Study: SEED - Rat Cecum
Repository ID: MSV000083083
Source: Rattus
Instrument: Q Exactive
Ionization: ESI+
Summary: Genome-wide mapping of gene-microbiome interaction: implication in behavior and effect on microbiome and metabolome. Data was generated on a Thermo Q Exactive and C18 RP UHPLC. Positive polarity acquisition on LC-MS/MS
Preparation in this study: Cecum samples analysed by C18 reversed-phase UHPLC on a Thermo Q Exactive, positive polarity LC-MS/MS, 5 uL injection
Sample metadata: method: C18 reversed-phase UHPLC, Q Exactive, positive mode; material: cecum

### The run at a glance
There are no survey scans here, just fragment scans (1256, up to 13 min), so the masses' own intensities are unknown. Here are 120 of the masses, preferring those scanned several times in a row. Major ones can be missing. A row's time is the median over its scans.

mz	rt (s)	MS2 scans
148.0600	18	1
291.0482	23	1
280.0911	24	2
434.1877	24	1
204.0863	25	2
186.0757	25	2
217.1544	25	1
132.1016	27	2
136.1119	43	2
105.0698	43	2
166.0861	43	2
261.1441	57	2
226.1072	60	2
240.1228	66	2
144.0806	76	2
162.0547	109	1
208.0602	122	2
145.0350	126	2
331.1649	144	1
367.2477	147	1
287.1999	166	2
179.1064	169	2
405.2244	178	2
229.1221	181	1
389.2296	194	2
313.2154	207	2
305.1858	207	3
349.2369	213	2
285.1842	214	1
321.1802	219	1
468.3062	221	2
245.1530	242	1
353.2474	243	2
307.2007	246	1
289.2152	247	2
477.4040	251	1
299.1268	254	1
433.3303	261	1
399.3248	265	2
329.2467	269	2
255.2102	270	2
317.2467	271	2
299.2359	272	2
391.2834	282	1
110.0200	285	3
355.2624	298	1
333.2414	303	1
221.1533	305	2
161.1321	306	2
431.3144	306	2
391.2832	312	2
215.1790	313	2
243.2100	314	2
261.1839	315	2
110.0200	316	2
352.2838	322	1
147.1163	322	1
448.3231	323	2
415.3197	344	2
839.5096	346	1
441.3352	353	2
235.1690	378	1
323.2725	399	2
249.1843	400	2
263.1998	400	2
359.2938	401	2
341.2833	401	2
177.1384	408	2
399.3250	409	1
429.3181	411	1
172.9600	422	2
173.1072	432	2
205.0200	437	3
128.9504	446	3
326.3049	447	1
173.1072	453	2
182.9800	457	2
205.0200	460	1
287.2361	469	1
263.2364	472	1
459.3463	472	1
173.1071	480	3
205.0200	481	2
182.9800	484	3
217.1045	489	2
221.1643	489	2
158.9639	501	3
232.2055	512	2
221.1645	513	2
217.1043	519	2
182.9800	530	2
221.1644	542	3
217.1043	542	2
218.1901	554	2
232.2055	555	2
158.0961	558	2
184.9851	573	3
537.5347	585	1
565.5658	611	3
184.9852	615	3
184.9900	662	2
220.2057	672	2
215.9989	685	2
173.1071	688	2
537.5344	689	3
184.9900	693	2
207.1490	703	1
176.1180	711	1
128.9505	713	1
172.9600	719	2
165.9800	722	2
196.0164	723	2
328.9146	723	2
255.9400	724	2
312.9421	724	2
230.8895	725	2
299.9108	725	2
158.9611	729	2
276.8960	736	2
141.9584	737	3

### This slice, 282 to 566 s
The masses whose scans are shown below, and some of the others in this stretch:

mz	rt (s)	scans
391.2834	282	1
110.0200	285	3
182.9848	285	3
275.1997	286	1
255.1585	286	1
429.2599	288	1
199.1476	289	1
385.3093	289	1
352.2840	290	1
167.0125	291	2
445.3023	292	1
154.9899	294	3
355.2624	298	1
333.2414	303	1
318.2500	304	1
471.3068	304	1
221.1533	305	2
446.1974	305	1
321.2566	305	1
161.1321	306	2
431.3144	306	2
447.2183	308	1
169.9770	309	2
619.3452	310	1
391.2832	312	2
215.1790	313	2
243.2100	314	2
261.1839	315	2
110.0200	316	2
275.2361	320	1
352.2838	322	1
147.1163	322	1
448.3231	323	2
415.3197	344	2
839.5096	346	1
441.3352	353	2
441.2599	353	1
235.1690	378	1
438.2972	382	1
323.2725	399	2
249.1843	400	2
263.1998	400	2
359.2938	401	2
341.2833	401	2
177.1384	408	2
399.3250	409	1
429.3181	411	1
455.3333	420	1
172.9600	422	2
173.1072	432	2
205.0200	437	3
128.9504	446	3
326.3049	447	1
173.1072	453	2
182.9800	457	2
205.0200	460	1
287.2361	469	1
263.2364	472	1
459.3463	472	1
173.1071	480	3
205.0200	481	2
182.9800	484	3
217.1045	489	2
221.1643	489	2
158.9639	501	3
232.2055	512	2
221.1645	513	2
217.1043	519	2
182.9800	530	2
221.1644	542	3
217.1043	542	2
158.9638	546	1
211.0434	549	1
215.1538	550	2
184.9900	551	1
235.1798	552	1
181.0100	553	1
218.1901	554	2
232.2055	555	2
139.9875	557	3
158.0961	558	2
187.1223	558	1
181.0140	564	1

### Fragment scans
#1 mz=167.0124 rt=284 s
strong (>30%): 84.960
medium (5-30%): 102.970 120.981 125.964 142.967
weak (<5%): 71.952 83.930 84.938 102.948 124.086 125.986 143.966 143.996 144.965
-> Reads as inorganic or metal-containing ion.

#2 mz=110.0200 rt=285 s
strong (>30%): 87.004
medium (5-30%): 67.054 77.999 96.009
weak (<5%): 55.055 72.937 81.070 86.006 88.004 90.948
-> Reads as inorganic or metal-containing ion. A better scan would help confirm this.

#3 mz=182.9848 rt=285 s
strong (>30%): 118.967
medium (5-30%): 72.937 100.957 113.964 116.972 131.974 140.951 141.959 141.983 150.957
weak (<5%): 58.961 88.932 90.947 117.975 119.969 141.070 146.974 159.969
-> Reads as inorganic or metal-containing ion.

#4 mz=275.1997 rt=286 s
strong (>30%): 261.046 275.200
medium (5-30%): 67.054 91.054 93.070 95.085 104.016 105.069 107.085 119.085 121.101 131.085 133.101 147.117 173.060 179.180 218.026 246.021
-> Ion formula C18H27O2+; adduct and structure open.
Peaks:
- 275.200 C18H27O2+ precursor
- 179.180 C13H23+ (loss of C5H4O2)
- 147.117 C11H15+
- 133.101 C10H13+
- 131.085 C10H11+
- 121.101 C9H13+
- 119.085 C9H11+
- 107.085 C8H11+
- 105.069 C8H9+
- 95.085 C7H11+
- 93.070 C7H9+
- 91.054 C7H7+
- 67.054 C5H7+

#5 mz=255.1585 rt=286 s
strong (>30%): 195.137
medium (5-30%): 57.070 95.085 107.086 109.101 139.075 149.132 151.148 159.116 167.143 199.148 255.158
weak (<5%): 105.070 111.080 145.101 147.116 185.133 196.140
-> C14H23O4+; most likely C14H22O4 as [M+H]+. No structure assigned.
Peaks:
- 255.158 C14H23O4+ precursor
- 195.137 C12H19O2+ (loss of C2H4O2)
- 167.143 C11H19O+ (loss of C3H4O3)
- 159.116 C12H15+
- 151.148 C11H19+
- 149.132 C11H17+
- 145.101 C11H13+
- 139.075 C8H11O2+
- 111.080 C7H11O+
- 109.101 C8H13+
- 107.086 C8H11+
- 95.085 C7H11+
- 57.070 C4H9+

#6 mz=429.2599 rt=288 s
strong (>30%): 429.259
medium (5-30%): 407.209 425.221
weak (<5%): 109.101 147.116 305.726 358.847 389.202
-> Best ion formula, uncertain: C24H38NaO5+. A better scan would help confirm this.

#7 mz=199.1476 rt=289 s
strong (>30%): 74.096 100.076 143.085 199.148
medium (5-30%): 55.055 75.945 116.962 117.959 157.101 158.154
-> Best ion formula, uncertain: C15H19+. Much of the strong signal is not assigned to this ion.

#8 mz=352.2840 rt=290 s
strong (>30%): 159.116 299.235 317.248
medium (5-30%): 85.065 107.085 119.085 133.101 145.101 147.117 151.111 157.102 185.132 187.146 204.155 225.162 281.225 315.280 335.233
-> C21H38NO3+; most likely C21H34O3 as [M+NH4]+. No structure assigned. Likely class: Steroids and steroid derivatives.
Peaks:
- 317.248 C21H33O2+ (loss of H2O + NH3)
- 299.235 C21H31O+ (loss of 2 H2O + NH3)
- 281.225 C21H29+
- 185.132 C14H17+
- 159.116 C12H15+
- 157.102 C12H13+
- 151.111 C10H15O+
- 147.117 C11H15+
- 145.101 C11H13+
- 133.101 C10H13+
- 119.085 C9H11+
- 107.085 C8H11+
- 85.065 C5H9O+
Candidates for C21H34O3 [M+NH4]+, with the chance of each:
- 5alpha-pregnan-3alpha,11beta-diol-20-one, CC(=O)C1CCC2C3CCC4CC(O)CCC4(C)C3C(O)CC12C: 14%
- CC(=O)C1CCC2C3CC(O)C4CC(O)CCC4(C)C3CCC12C: 10%
- 3alpha,12alpha-Dihydroxy-5beta-pregnan-20-one, CC(=O)C1CCC2C3CCC4CC(O)CCC4(C)C3CC(O)C12C: 4%
- CC(=O)C1(O)CCC2C3CCC4CC(O)CCC4(C)C3CCC21C: 4%
- not listed: 68%

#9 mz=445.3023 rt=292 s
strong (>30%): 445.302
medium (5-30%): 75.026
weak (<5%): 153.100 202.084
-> Best ion formula, uncertain: C24H42N2NaO4+. A better scan would help confirm this.

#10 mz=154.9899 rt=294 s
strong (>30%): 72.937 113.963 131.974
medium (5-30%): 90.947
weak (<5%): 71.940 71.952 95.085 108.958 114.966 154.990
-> Reads as inorganic or metal-containing ion.

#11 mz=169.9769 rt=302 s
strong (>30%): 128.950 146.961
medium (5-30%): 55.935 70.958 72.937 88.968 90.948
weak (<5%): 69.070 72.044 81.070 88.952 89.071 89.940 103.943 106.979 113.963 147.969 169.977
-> Reads as inorganic or metal-containing ion.

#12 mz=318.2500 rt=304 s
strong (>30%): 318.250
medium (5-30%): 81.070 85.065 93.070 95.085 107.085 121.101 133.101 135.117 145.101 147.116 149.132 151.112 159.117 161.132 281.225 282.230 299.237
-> C21H33O2+; most likely C21H32O2 as [M+H]+. No structure assigned. The selected precursor is its M+1 isotope peak.

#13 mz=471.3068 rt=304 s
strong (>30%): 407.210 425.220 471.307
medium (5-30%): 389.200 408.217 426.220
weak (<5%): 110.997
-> Best ion formula, uncertain: C27H44NaO5+. A better scan would help confirm this. Much of the strong signal is not assigned to this ion.

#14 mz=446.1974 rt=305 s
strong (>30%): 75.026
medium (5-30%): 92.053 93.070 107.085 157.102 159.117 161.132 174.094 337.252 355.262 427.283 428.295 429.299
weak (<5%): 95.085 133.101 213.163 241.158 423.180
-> Fragments with one fitting formula: 161.132 C12H17+, 159.117 C12H15+, 107.085 C8H11+, 93.070 C7H9+.

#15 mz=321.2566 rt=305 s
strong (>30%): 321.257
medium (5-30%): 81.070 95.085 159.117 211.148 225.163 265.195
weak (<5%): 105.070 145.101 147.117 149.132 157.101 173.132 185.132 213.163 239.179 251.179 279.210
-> Best ion formula, uncertain: C24H33+. A better scan would help confirm this.
Peaks:
- 321.257 C24H33+ precursor
- 279.210 C21H27+ (loss of C3H6)
- 265.195 C20H25+ (loss of C4H8)
- 251.179 C19H23+ (loss of C5H10)
- 239.179 C18H23+ (loss of C6H10)
- 225.163 C17H21+ (loss of C7H12)
- 213.163 C16H21+
- 211.148 C16H19+
- 185.132 C14H17+
- 173.132 C13H17+
- 159.117 C12H15+
- 157.101 C12H13+
- 149.132 C11H17+
- 147.117 C11H15+
- 145.101 C11H13+
- 105.070 C8H9+
- 95.085 C7H11+
- 81.070 C6H9+

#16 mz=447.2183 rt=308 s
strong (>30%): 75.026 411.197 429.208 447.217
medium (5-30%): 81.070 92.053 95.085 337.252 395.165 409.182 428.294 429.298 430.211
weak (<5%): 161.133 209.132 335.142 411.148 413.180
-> Losses from the precursor: H2O to 429.208, 2 H2O to 411.197. Fragments with one fitting formula: 95.085 C7H11+, 81.070 C6H9+. Tentative formulas, best first: C25H35O5S+ 0.23.

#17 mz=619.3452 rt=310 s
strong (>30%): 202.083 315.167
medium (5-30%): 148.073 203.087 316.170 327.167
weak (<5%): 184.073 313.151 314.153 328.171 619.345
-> [M+Na]+ of C33H48N4O6, probably Stercobilinogen, CCC1C(=O)NC(Cc2[nH]c(Cc3[nH]c(CC4NC(=O)C(C)C4CC)c(C)c3CCC(=O)O)c(CCC(=O)O)c2C)C1C.
Peaks:
- 619.345 C33H48N4NaO6+ precursor
- 202.083 C10H13NNaO2+
- 148.073 C7H11NNaO+
Candidates for C33H48N4O6 [M+Na]+, with the chance of each:
- Stercobilinogen, CCC1C(=O)NC(Cc2[nH]c(Cc3[nH]c(CC4NC(=O)C(C)C4CC)c(C)c3CCC(=O)O)c(CCC(=O)O)c2C)C1C: 77%
- not listed: 23%

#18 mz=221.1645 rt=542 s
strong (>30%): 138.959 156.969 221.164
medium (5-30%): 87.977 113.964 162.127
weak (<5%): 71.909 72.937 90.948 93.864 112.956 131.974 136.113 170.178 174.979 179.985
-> Reads as inorganic or metal-containing ion.

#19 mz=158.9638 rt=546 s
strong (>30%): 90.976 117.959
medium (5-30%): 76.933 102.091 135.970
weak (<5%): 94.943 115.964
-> Reads as salt cluster ion.

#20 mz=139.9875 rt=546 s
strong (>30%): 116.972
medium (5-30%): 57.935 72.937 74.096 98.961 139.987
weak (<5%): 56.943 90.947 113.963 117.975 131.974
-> Reads as inorganic or metal-containing ion.

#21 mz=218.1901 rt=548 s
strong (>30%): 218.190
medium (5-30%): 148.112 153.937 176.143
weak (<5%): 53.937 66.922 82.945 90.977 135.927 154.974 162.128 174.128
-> Best ion formula, uncertain: C15H24N+.

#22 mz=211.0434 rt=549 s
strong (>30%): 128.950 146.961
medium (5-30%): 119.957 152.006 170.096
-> Reads as inorganic or metal-containing ion.

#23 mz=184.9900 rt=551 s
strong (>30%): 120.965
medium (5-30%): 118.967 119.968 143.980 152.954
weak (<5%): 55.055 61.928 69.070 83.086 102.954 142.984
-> Reads as inorganic or metal-containing ion.

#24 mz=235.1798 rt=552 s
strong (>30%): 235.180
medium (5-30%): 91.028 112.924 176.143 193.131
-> C14H23N2O+; most likely C14H22N2O as [M+H]+. No structure assigned.
Peaks:
- 235.180 C14H23N2O+ precursor
- 176.143 C12H18N+ (loss of C2H5NO)
- 91.028 C5H3N2+
Candidates for C14H22N2O [M+H]+, with the chance of each:
- Angustifoline, C=CCC1NCC2CC1CN1C(=O)CCCC21: 10%
- not listed: 90%

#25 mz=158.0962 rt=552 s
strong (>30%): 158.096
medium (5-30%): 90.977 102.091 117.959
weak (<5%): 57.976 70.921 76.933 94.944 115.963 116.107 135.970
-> Reads as inorganic or metal-containing ion. A better scan would help confirm this.

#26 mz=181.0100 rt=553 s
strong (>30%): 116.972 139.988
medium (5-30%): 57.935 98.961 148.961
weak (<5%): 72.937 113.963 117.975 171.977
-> Reads as inorganic or metal-containing ion.

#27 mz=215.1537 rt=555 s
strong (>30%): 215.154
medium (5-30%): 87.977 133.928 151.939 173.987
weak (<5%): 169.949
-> Reads as inorganic or metal-containing ion.

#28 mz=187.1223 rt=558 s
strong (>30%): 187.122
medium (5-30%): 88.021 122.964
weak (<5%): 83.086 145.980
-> Best ion formula, uncertain: C12H15N2+. This ion alone may not settle the call.

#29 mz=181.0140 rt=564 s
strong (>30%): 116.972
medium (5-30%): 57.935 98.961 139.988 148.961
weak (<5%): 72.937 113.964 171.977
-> Reads as inorganic or metal-containing ion.

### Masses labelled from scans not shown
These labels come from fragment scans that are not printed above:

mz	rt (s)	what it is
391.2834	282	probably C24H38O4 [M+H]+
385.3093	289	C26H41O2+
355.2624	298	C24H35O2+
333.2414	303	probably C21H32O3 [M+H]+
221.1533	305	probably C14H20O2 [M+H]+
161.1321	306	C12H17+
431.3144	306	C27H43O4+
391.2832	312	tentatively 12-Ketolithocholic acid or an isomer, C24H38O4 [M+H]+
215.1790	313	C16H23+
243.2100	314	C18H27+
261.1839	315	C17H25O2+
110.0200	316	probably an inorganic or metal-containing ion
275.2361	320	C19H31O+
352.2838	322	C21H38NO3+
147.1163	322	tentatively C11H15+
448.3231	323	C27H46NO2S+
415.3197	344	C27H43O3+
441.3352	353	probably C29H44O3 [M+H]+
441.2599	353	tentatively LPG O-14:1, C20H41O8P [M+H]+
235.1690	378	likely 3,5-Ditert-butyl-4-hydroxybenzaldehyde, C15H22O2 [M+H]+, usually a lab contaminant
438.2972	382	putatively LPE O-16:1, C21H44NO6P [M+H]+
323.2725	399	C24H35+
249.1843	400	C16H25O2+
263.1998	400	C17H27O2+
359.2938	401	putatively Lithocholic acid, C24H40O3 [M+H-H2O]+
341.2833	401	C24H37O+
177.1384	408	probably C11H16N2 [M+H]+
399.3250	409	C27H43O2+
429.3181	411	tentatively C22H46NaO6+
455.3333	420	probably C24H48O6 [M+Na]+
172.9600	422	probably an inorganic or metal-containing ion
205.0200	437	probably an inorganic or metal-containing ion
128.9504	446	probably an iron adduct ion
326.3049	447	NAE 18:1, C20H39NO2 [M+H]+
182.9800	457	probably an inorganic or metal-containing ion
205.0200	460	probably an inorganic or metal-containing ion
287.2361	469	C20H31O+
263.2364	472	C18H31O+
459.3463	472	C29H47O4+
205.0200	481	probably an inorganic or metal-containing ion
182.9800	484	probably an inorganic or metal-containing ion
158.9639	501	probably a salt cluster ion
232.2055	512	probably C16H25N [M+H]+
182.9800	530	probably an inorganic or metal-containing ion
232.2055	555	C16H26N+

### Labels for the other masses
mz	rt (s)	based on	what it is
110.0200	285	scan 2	probably an inorganic or metal-containing ion
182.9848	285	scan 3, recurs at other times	probably an inorganic or metal-containing ion (perhaps background, or a peak's tail)
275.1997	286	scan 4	C18H27O2+
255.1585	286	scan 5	probably C14H22O4 [M+H]+
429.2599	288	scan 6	tentatively C24H38NaO5+
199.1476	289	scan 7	tentatively C15H19+ (the spectrum may be mixed)
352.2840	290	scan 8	probably C21H34O3 [M+NH4]+
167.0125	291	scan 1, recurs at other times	probably an inorganic or metal-containing ion (perhaps background, or a peak's tail)
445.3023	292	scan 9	tentatively C24H42N2NaO4+
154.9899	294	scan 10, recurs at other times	probably an inorganic or metal-containing ion (perhaps background, or a peak's tail)
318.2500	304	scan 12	perhaps an isotope peak of C21H33O2+
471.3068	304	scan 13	tentatively C27H44NaO5+ (the spectrum may be mixed)
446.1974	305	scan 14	no label
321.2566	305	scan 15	tentatively C24H33+
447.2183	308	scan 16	no label
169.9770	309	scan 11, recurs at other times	probably an inorganic or metal-containing ion (perhaps background, or a peak's tail)
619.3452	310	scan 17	likely Stercobilinogen, C33H48N4O6 [M+Na]+
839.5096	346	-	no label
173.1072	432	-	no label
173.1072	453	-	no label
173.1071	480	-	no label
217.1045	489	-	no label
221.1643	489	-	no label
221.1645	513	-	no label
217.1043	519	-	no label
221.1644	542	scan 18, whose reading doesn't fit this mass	no label
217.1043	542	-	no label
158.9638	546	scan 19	probably a salt cluster ion
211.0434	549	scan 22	probably an inorganic or metal-containing ion
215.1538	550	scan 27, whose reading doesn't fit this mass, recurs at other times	no label (perhaps background, or a peak's tail)
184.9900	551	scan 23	probably an inorganic or metal-containing ion
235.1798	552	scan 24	probably C14H22N2O [M+H]+
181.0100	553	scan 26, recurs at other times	probably an inorganic or metal-containing ion (perhaps background, or a peak's tail)
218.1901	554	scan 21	tentatively C15H24N+
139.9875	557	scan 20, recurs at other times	probably an inorganic or metal-containing ion (perhaps background, or a peak's tail)
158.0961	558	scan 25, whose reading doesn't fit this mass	no label
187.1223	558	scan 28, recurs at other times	tentatively C12H15N2+ (perhaps background, or a peak's tail)
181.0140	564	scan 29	probably an inorganic or metal-containing ion